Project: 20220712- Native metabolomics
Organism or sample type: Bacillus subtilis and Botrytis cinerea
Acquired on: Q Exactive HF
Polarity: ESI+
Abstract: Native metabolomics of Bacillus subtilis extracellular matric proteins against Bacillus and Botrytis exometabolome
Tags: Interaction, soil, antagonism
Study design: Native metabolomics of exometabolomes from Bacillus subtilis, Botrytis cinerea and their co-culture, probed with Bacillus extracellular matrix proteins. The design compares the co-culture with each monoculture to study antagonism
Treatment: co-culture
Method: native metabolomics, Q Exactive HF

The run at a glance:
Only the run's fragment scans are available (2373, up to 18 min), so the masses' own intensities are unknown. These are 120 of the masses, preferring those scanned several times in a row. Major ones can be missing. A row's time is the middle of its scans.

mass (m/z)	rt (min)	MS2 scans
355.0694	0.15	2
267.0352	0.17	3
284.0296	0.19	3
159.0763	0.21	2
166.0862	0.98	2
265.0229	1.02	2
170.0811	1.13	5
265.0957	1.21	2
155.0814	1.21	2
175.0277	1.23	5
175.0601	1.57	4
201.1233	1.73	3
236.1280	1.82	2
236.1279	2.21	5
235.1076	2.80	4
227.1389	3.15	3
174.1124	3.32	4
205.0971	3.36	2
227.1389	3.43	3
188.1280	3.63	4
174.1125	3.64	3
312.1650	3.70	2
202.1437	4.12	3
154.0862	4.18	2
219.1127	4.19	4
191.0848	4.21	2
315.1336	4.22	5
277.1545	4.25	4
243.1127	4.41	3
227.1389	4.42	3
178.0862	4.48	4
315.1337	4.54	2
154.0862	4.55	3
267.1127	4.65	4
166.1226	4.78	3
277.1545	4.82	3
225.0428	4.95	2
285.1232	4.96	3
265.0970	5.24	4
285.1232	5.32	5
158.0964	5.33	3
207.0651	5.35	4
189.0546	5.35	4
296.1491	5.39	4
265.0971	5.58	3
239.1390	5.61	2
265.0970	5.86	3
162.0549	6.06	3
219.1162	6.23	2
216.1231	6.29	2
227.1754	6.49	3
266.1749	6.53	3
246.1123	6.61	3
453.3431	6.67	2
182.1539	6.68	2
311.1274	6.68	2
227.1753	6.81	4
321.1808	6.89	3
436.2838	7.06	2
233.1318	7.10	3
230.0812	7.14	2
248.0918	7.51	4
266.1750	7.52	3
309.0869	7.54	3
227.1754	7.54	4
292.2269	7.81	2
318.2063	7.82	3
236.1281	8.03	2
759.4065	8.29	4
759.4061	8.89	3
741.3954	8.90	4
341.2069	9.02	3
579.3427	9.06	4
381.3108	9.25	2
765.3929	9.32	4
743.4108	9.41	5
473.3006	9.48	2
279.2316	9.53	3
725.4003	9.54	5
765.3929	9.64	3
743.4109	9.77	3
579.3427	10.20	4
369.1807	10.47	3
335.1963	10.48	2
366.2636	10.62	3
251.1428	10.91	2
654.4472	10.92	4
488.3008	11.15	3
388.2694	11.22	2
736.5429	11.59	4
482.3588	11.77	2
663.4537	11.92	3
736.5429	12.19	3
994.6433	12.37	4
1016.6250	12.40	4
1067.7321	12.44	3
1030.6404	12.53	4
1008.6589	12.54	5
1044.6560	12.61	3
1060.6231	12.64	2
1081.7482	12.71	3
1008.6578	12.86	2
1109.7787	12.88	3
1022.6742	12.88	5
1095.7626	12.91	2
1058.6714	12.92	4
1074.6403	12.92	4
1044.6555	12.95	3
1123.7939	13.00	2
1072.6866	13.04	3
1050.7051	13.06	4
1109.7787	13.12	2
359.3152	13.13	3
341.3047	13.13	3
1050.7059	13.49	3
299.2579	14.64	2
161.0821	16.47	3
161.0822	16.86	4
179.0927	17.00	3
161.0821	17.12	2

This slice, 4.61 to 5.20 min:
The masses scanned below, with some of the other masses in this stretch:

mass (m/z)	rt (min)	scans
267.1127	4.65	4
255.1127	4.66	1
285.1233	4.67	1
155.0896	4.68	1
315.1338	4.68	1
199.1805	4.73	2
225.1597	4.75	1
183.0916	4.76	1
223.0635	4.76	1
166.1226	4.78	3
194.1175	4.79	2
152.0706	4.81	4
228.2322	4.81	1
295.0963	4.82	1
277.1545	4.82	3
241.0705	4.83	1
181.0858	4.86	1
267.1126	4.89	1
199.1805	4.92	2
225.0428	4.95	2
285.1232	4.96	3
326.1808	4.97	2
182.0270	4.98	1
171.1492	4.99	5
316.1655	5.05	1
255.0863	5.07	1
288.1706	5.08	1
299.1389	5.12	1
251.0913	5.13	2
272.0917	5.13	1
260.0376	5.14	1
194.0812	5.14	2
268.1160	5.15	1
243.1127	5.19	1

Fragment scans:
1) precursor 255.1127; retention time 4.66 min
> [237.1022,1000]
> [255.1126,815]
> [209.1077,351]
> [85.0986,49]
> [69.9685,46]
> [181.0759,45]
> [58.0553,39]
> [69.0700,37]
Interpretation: C15H15N2O2+; most likely C15H14N2O2 as [M+H]+. No structure assigned.
Peak assignments:
181.0759 = C12H9N2+ (C3H6O2 lost)
209.1077 = C14H13N2+ (CH2O2 lost)
237.1022 = C15H13N2O+ (H2O lost)
255.1126 = precursor

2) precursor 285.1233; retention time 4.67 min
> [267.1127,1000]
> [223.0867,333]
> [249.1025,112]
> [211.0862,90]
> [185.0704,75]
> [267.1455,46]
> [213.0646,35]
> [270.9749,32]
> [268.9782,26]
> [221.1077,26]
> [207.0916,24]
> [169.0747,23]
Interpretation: [M+H]+ of C16H16N2O3; a weak lead is Fusarindole D, O=C(CCC(O)CO)c1nccc2c1[nH]c1ccccc12 or something close to it. Class: Harmala alkaloids.
Ranked candidates for C16H16N2O3 [M+H]+:
Fusarindole D, O=C(CCC(O)CO)c1nccc2c1[nH]c1ccccc12, p=0.31
Fusarindole E, O=C(c1nccc2c1[nH]c1ccccc12)C(O)CCCO, p=0.08
CC(O)C(O)CC(=O)c1nccc2c1[nH]c1ccccc12 (in silico), p=0.03
other, p=0.58
Peak assignments:
185.0704 = C11H9N2O+
211.0862 = C13H11N2O+ (C3H6O2 lost)
223.0867 = C14H11N2O+ (C2H6O2 lost)
249.1025 = C16H13N2O+ (2 H2O lost)
267.1127 = C16H15N2O2+ (H2O lost)

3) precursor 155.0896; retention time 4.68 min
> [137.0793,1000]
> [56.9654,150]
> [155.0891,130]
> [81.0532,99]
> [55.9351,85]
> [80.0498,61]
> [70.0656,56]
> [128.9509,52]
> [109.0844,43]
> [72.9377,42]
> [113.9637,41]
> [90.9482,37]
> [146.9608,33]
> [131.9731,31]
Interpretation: The ion is C8H12NO2+. The selected precursor is its M+1 isotope peak.

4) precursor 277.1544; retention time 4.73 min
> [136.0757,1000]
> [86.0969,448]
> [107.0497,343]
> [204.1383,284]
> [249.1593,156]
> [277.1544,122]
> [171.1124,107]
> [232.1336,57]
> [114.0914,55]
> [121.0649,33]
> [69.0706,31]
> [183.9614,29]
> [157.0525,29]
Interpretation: C15H20N2O3, seen as [M+H]+. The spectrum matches Cyclo(Tyr-Leu), CC(C)CC1NC(=O)C(Cc2ccc(O)cc2)NC1=O (MSI level 2). A positional isomer or stereoisomer could give the same spectrum. (Organic acids and derivatives > Carboxylic acids and derivatives).
Peak assignments:
86.0969 = C5H12N+
107.0497 = C7H7O+
136.0757 = C8H10NO+
171.1124 = C8H15N2O2+
204.1383 = C13H18NO+ (C2H3NO2 lost)
277.1544 = precursor

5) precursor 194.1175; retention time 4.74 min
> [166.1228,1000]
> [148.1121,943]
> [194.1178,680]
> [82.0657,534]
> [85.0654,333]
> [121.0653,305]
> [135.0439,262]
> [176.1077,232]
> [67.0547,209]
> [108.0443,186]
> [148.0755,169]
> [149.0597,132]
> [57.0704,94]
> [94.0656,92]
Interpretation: The ion is C11H16NO2+.
Peak assignments:
57.0704 = C4H9+
67.0547 = C5H7+
82.0657 = C5H8N+
85.0654 = C5H9O+
94.0656 = C6H8N+
108.0443 = C6H6NO+ (C5H10O lost)
121.0653 = C8H9O+ (C3H7NO lost)
135.0439 = C8H7O2+ (C3H9N lost)
148.0755 = C9H10NO+ (C2H6O lost)
148.1121 = C10H14N+ (CH2O2 lost)
149.0597 = C9H9O2+ (C2H7N lost)
166.1228 = C10H16NO+ (CO lost)
176.1077 = C11H14NO+ (H2O lost)
194.1178 = precursor

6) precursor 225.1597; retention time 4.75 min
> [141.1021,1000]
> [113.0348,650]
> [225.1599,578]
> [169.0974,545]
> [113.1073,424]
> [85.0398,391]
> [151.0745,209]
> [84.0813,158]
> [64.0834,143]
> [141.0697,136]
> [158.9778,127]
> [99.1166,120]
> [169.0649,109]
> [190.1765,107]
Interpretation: The ion is C12H21N2O2+.
Ranked candidates for C12H20N2O2 [M+H]+:
3,4-bis(tert-butylamino)cyclobut-3-ene-1,2-dione, CC(C)(C)Nc1c(NC(C)(C)C)c(=O)c1=O, p=0.13
3,4-bis(butylamino)cyclobut-3-ene-1,2-dione, CCCCNc1c(NCCCC)c(=O)c1=O, p=0.04
other, p=0.83
Peak assignments:
84.0813 = C5H10N+
85.0398 = C3H5N2O+
99.1166 = C7H15+
113.0348 = C4H5N2O2+
113.1073 = C6H13N2+
141.1021 = C7H13N2O+ (C5H8O lost)
169.0974 = C8H13N2O2+ (C4H8 lost)
225.1599 = precursor

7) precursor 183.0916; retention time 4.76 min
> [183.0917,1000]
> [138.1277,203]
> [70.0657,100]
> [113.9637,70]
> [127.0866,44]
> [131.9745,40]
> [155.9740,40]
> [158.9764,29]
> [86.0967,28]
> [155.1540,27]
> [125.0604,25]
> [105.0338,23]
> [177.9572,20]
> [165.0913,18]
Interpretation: Low-mass fragments fit 125.0604 C7H9O2+, 86.0967 C5H12N+.

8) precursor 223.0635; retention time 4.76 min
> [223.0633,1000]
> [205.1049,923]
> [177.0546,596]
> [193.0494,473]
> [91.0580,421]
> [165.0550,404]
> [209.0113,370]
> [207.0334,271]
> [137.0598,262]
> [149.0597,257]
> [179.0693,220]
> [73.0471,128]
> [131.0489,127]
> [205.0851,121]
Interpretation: Unknown.

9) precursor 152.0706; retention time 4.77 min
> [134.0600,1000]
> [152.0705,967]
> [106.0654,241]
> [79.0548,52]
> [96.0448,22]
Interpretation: C8H10NO2+; most likely C8H9NO2 as [M+H]+. No structure assigned.
Peak assignments:
79.0548 = C6H7+ (C2H3NO2 lost)
106.0654 = C7H8N+ (CH2O2 lost)
134.0600 = C8H8NO+ (H2O lost)
152.0705 = precursor

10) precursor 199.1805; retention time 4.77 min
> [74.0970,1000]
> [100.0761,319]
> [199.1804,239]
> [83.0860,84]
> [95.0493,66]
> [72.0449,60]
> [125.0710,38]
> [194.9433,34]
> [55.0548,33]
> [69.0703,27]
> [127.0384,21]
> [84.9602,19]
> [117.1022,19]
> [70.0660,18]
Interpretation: C11H23N2O+; most likely C11H22N2O as [M+H]+. No structure assigned. Class: Organic carbonic acids and derivatives.
Ranked candidates for C11H22N2O [M+H]+:
3-cyclohexyl-1,1-diethylurea, CCN(CC)C(=O)NC1CCCCC1, p=0.20
other, p=0.80
Peak assignments:
72.0449 = C3H6NO+
74.0970 = C4H12N+
83.0860 = C6H11+
95.0493 = C6H7O+
100.0761 = C5H10NO+ (C6H13N lost)
199.1804 = precursor

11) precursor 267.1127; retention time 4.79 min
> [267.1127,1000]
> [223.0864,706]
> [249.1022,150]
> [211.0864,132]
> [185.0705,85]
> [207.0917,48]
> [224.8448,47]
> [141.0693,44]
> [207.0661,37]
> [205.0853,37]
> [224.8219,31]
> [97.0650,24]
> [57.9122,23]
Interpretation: Elutes with scan 2, and together they fit one molecule, C16H16N2O3, as [M+H]+ there and [M+H-H2O]+ here. So this ion is probably C16H15N2O2+.
Ranked candidates for C16H14N2O2 [M+H]+:
O=CCCCC(=O)c1nccc2c1[nH]c1ccccc12 (in silico), p=0.11
CC(=O)CCC(=O)c1nccc2c1[nH]c1ccccc12 (in silico), p=0.05
other, p=0.84
Peak assignments:
141.0693 = C11H9+
185.0705 = C11H9N2O+ (C5H6O lost)
207.0917 = C14H11N2+ (C2H4O2 lost)
211.0864 = C13H11N2O+ (C3H4O lost)
223.0864 = C14H11N2O+ (C2H4O lost)
249.1022 = C16H13N2O+ (H2O lost)
267.1127 = precursor

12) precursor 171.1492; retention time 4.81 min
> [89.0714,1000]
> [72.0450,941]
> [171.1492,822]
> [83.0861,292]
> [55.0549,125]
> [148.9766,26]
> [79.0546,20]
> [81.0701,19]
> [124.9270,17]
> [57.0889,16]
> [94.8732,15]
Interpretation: C9H19N2O+; most likely C9H18N2O as [M+H]+. No structure assigned.
Ranked candidates for C9H18N2O [M+H]+:
3-Cyclohexyl-1,1-dimethylurea, CN(C)C(=O)NC1CCCCC1, p=0.28
other, p=0.72
Peak assignments:
55.0549 = C4H7+
72.0450 = C3H6NO+ (C6H13N lost)
83.0861 = C6H11+ (C3H8N2O lost)
89.0714 = C3H9N2O+ (C6H10 lost)
171.1492 = precursor

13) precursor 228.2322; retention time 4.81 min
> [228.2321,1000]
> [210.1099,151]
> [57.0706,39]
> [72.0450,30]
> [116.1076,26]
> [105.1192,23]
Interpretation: C14H30NO+; most likely C14H29NO as [M+H]+. No structure assigned.

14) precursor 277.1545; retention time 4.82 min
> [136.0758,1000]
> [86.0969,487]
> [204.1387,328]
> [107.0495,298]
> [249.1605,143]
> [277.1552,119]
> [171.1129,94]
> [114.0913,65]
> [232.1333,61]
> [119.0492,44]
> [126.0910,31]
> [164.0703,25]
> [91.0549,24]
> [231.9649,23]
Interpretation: [M+H]+ of Cyclo(Tyr-Leu) (C15H20N2O3); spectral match. CC(C)CC1NC(=O)C(Cc2ccc(O)cc2)NC1=O A positional isomer or stereoisomer could give the same spectrum. Class: Organic acids and derivatives / Carboxylic acids and derivatives.
Peak assignments:
86.0969 = C5H12N+
91.0549 = C7H7+
107.0495 = C7H7O+
114.0913 = C6H12NO+
119.0492 = C8H7O+
126.0910 = C7H12NO+
136.0758 = C8H10NO+
164.0703 = C9H10NO2+
171.1129 = C8H15N2O2+
204.1387 = C13H18NO+ (C2H3NO2 lost)
232.1333 = C14H18NO2+ (CH3NO lost)
249.1605 = C14H21N2O2+ (CO lost)
277.1552 = precursor

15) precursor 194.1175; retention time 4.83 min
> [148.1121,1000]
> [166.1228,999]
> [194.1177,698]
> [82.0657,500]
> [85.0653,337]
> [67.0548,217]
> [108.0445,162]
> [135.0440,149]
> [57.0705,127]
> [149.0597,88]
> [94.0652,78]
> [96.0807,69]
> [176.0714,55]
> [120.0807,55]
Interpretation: The ion is C11H16NO2+.
Peak assignments:
57.0705 = C4H9+
67.0548 = C5H7+
82.0657 = C5H8N+
85.0653 = C5H9O+
94.0652 = C6H8N+
96.0807 = C6H10N+ (C5H6O2 lost)
108.0445 = C6H6NO+ (C5H10O lost)
120.0807 = C8H10N+ (C3H6O2 lost)
135.0440 = C8H7O2+ (C3H9N lost)
148.1121 = C10H14N+ (CH2O2 lost)
149.0597 = C9H9O2+ (C2H7N lost)
166.1228 = C10H16NO+ (CO lost)
194.1177 = precursor

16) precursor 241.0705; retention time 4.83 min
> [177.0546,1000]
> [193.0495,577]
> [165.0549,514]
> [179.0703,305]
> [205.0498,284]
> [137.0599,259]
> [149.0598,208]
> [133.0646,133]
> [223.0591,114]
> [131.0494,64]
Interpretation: C11H13O6+; most likely C11H12O6 as [M+H]+. No structure assigned.
Peak assignments:
131.0494 = C9H7O+
133.0646 = C9H9O+
137.0599 = C8H9O2+
149.0598 = C9H9O2+ (C2H4O4 lost)
165.0549 = C9H9O3+ (C2H4O3 lost)
177.0546 = C10H9O3+ (CH2O2 + H2O lost)
179.0703 = C10H11O3+ (CH2O3 lost)
193.0495 = C10H9O4+ (CH4O2 lost)
205.0498 = C11H9O4+ (2 H2O lost)

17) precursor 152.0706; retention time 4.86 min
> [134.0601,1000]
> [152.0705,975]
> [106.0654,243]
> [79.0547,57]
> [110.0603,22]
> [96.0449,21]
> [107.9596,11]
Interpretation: C8H10NO2+; most likely C8H9NO2 as [M+H]+. No structure assigned.
Peak assignments:
79.0547 = C6H7+ (C2H3NO2 lost)
106.0654 = C7H8N+ (CH2O2 lost)
134.0601 = C8H8NO+ (H2O lost)
152.0705 = precursor

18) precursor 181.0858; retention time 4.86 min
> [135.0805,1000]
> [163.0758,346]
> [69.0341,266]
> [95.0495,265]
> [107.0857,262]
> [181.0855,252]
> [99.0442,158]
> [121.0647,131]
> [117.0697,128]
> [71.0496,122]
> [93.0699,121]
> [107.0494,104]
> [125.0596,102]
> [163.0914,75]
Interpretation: The ion is C10H13O3+.
Peak assignments:
69.0341 = C4H5O+
71.0496 = C4H7O+
93.0699 = C7H9+ (C3H4O3 lost)
95.0495 = C6H7O+ (C4H6O2 lost)
99.0442 = C5H7O2+ (C5H6O lost)
107.0494 = C7H7O+ (C3H6O2 lost)
107.0857 = C8H11+ (C2H2O3 lost)
117.0697 = C9H9+ (CH2O2 + H2O lost)
121.0647 = C8H9O+ (C2H4O2 lost)
125.0596 = C7H9O2+ (C3H4O lost)
135.0805 = C9H11O+ (CH2O2 lost)
163.0758 = C10H11O2+ (H2O lost)
181.0855 = precursor

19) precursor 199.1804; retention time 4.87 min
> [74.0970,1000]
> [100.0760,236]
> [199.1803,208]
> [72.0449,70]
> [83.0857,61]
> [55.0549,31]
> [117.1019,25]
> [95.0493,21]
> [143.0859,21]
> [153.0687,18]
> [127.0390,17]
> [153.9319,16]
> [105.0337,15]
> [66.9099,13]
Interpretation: C11H23N2O+; most likely C11H22N2O as [M+H]+. No structure assigned. Class: Organic carbonic acids and derivatives.
Ranked candidates for C11H22N2O [M+H]+:
3-cyclohexyl-1,1-diethylurea, CCN(CC)C(=O)NC1CCCCC1, p=0.20
other, p=0.80
Peak assignments:
72.0449 = C3H6NO+
74.0970 = C4H12N+
83.0857 = C6H11+
100.0760 = C5H10NO+ (C6H13N lost)
199.1803 = precursor

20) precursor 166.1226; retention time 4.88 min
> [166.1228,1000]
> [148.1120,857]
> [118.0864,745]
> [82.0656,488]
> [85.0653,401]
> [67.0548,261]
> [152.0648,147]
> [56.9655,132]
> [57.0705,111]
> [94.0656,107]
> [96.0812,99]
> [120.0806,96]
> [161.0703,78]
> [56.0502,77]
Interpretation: The ion is C10H16NO+.
Peak assignments:
56.0502 = C3H6N+
57.0705 = C4H9+
67.0548 = C5H7+ (C5H9NO lost)
82.0656 = C5H8N+ (C5H8O lost)
85.0653 = C5H9O+ (C5H7N lost)
94.0656 = C6H8N+ (C4H8O lost)
96.0812 = C6H10N+ (C4H6O lost)
120.0806 = C8H10N+ (C2H6O lost)
148.1120 = C10H14N+ (H2O lost)
166.1228 = precursor

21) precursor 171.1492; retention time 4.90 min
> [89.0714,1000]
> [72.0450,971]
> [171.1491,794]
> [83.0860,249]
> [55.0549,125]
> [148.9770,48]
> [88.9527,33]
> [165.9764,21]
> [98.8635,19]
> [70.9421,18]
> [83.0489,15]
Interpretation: C9H19N2O+; most likely C9H18N2O as [M+H]+. No structure assigned.
Ranked candidates for C9H18N2O [M+H]+:
3-Cyclohexyl-1,1-dimethylurea, CN(C)C(=O)NC1CCCCC1, p=0.28
other, p=0.72
Peak assignments:
55.0549 = C4H7+
72.0450 = C3H6NO+ (C6H13N lost)
83.0860 = C6H11+ (C3H8N2O lost)
89.0714 = C3H9N2O+ (C6H10 lost)
171.1491 = precursor

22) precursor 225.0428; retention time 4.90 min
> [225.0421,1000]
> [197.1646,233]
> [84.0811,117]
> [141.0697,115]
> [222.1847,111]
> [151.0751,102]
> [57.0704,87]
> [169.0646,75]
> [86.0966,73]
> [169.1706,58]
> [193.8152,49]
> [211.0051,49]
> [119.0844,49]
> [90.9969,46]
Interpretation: Low-mass fragments fit 57.0704 C4H9+.

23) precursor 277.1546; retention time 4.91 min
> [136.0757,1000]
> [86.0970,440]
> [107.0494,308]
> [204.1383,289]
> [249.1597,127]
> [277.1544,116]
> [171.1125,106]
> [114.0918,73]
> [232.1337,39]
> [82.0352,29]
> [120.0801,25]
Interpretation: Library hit: Cyclo(Tyr-Leu); C15H20N2O3; [M+H]+; CC(C)CC1NC(=O)C(Cc2ccc(O)cc2)NC1=O. Stereochemistry is not determined. Belongs to Carboxylic acids and derivatives.
Peak assignments:
86.0970 = C5H12N+
107.0494 = C7H7O+
136.0757 = C8H10NO+
171.1125 = C8H15N2O2+
204.1383 = C13H18NO+ (C2H3NO2 lost)
277.1544 = precursor

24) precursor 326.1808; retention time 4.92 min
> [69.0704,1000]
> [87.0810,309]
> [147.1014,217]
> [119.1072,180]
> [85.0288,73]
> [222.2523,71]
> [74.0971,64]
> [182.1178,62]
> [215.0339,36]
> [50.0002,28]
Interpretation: C13H28NO8+; most likely C13H24O8 as [M+NH4]+. No structure assigned. Class: Fatty Acyls.
Peak assignments:
69.0704 = C5H9+
85.0288 = C4H5O2+
87.0810 = C5H11O+
119.1072 = C6H15O2+
147.1014 = C7H15O3+
182.1178 = C10H16NO2+

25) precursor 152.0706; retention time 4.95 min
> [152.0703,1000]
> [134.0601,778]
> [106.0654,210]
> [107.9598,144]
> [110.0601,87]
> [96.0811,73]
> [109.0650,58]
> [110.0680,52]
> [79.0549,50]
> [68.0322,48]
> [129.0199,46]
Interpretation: C8H10NO2+; most likely C8H9NO2 as [M+H]+. No structure assigned.
Peak assignments:
79.0549 = C6H7+ (C2H3NO2 lost)
96.0811 = C6H10N+ (C2O2 lost)
106.0654 = C7H8N+ (CH2O2 lost)
109.0650 = C7H9O+ (HNCO lost)
110.0601 = C6H8NO+ (C2H2O lost)
134.0601 = C8H8NO+ (H2O lost)
152.0703 = precursor

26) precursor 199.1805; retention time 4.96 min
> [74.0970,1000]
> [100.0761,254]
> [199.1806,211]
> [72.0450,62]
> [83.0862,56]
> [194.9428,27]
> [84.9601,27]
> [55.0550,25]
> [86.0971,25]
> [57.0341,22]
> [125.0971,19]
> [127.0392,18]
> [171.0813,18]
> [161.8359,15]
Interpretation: C11H23N2O+; most likely C11H22N2O as [M+H]+. No structure assigned. Class: Organic carbonic acids and derivatives.
Ranked candidates for C11H22N2O [M+H]+:
3-cyclohexyl-1,1-diethylurea, CCN(CC)C(=O)NC1CCCCC1, p=0.20
other, p=0.80
Peak assignments:
72.0450 = C3H6NO+
74.0970 = C4H12N+
83.0862 = C6H11+
100.0761 = C5H10NO+ (C6H13N lost)
199.1806 = precursor

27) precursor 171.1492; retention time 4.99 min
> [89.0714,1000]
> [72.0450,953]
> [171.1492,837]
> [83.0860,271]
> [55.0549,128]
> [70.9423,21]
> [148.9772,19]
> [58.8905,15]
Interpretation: C9H19N2O+; most likely C9H18N2O as [M+H]+. No structure assigned.
Ranked candidates for C9H18N2O [M+H]+:
3-Cyclohexyl-1,1-dimethylurea, CN(C)C(=O)NC1CCCCC1, p=0.28
other, p=0.72
Peak assignments:
55.0549 = C4H7+
72.0450 = C3H6NO+ (C6H13N lost)
83.0860 = C6H11+ (C3H8N2O lost)
89.0714 = C3H9N2O+ (C6H10 lost)
171.1492 = precursor

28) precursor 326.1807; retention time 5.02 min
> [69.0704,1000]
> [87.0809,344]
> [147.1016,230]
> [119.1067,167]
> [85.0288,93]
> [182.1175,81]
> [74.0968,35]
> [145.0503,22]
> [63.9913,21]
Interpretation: C13H28NO8+; most likely C13H24O8 as [M+NH4]+. No structure assigned. Class: Fatty Acyls.
Peak assignments:
69.0704 = C5H9+
85.0288 = C4H5O2+
87.0809 = C5H11O+
119.1067 = C6H15O2+
147.1016 = C7H15O3+
182.1175 = C10H16NO2+

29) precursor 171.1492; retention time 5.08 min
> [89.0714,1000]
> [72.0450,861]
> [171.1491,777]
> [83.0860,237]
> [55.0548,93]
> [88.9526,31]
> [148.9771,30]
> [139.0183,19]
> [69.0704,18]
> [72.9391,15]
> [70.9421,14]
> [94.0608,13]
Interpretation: C9H19N2O+; most likely C9H18N2O as [M+H]+. No structure assigned.
Ranked candidates for C9H18N2O [M+H]+:
3-Cyclohexyl-1,1-dimethylurea, CN(C)C(=O)NC1CCCCC1, p=0.28
other, p=0.72
Peak assignments:
55.0548 = C4H7+
72.0450 = C3H6NO+ (C6H13N lost)
83.0860 = C6H11+ (C3H8N2O lost)
89.0714 = C3H9N2O+ (C6H10 lost)
171.1491 = precursor

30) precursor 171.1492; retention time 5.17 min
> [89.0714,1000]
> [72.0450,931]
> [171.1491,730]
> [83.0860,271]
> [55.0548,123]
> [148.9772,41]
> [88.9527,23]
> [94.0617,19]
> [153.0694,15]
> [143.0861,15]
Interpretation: C9H19N2O+; most likely C9H18N2O as [M+H]+. No structure assigned.
Ranked candidates for C9H18N2O [M+H]+:
3-Cyclohexyl-1,1-dimethylurea, CN(C)C(=O)NC1CCCCC1, p=0.28
other, p=0.72
Peak assignments:
55.0548 = C4H7+
72.0450 = C3H6NO+ (C6H13N lost)
83.0860 = C6H11+ (C3H8N2O lost)
89.0714 = C3H9N2O+ (C6H10 lost)
171.1491 = precursor

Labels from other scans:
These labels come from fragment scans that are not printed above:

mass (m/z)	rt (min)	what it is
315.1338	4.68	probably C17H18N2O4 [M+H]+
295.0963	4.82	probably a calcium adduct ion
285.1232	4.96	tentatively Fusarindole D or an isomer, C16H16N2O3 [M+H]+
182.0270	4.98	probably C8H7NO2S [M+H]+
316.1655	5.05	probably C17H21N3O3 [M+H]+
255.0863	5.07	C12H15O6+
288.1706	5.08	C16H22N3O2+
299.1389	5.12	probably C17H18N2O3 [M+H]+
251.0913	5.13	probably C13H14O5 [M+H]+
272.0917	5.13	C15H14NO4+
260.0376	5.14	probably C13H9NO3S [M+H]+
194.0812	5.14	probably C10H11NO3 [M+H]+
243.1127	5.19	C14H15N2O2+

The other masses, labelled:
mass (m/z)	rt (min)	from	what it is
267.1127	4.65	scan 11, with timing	probably [M+H-H2O]+ of the molecule that gives 285.1233 (tentatively Fusarindole D or an isomer)
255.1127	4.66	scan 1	probably C15H14N2O2 [M+H]+
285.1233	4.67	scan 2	tentatively Fusarindole D or an isomer, C16H16N2O3 [M+H]+
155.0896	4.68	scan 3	perhaps an isotope peak of C8H12NO2+
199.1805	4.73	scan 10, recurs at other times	probably C11H22N2O [M+H]+ (perhaps background, or a peak's tail)
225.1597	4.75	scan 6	C12H21N2O2+
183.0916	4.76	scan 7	not assigned
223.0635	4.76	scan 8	not assigned
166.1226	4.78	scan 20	C10H16NO+
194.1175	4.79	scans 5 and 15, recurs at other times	C11H16NO2+ (perhaps background, or a peak's tail)
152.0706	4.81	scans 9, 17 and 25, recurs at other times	probably C8H9NO2 [M+H]+ (perhaps background, or a peak's tail)
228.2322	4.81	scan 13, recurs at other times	probably C14H29NO [M+H]+ (perhaps background, or a peak's tail)
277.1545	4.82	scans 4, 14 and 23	putatively Cyclo(Tyr-Leu) or an isomer, C15H20N2O3 [M+H]+
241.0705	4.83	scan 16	probably C11H12O6 [M+H]+
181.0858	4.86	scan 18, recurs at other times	C10H13O3+ (perhaps background, or a peak's tail)
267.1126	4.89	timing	probably [M+H-H2O]+ of the molecule that gives 285.1232 (tentatively Fusarindole D or an isomer)
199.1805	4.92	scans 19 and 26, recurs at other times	probably C11H22N2O [M+H]+ (perhaps background, or a peak's tail)
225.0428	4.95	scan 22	not assigned
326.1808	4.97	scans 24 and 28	probably C13H24O8 [M+NH4]+
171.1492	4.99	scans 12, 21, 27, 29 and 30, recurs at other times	probably C9H18N2O [M+H]+ (perhaps background, or a peak's tail)
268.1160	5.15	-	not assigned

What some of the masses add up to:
- At 4.67 min, 2 masses probably come from one molecule, tentatively Fusarindole D or an isomer (C16H16N2O3): 285.1233 [M+H]+ and 267.1127 [M+H-H2O]+.
- At 4.96 min, 2 masses probably come from one molecule, tentatively Fusarindole D or an isomer (C16H16N2O3): 285.1232 [M+H]+ and 267.1126 [M+H-H2O]+.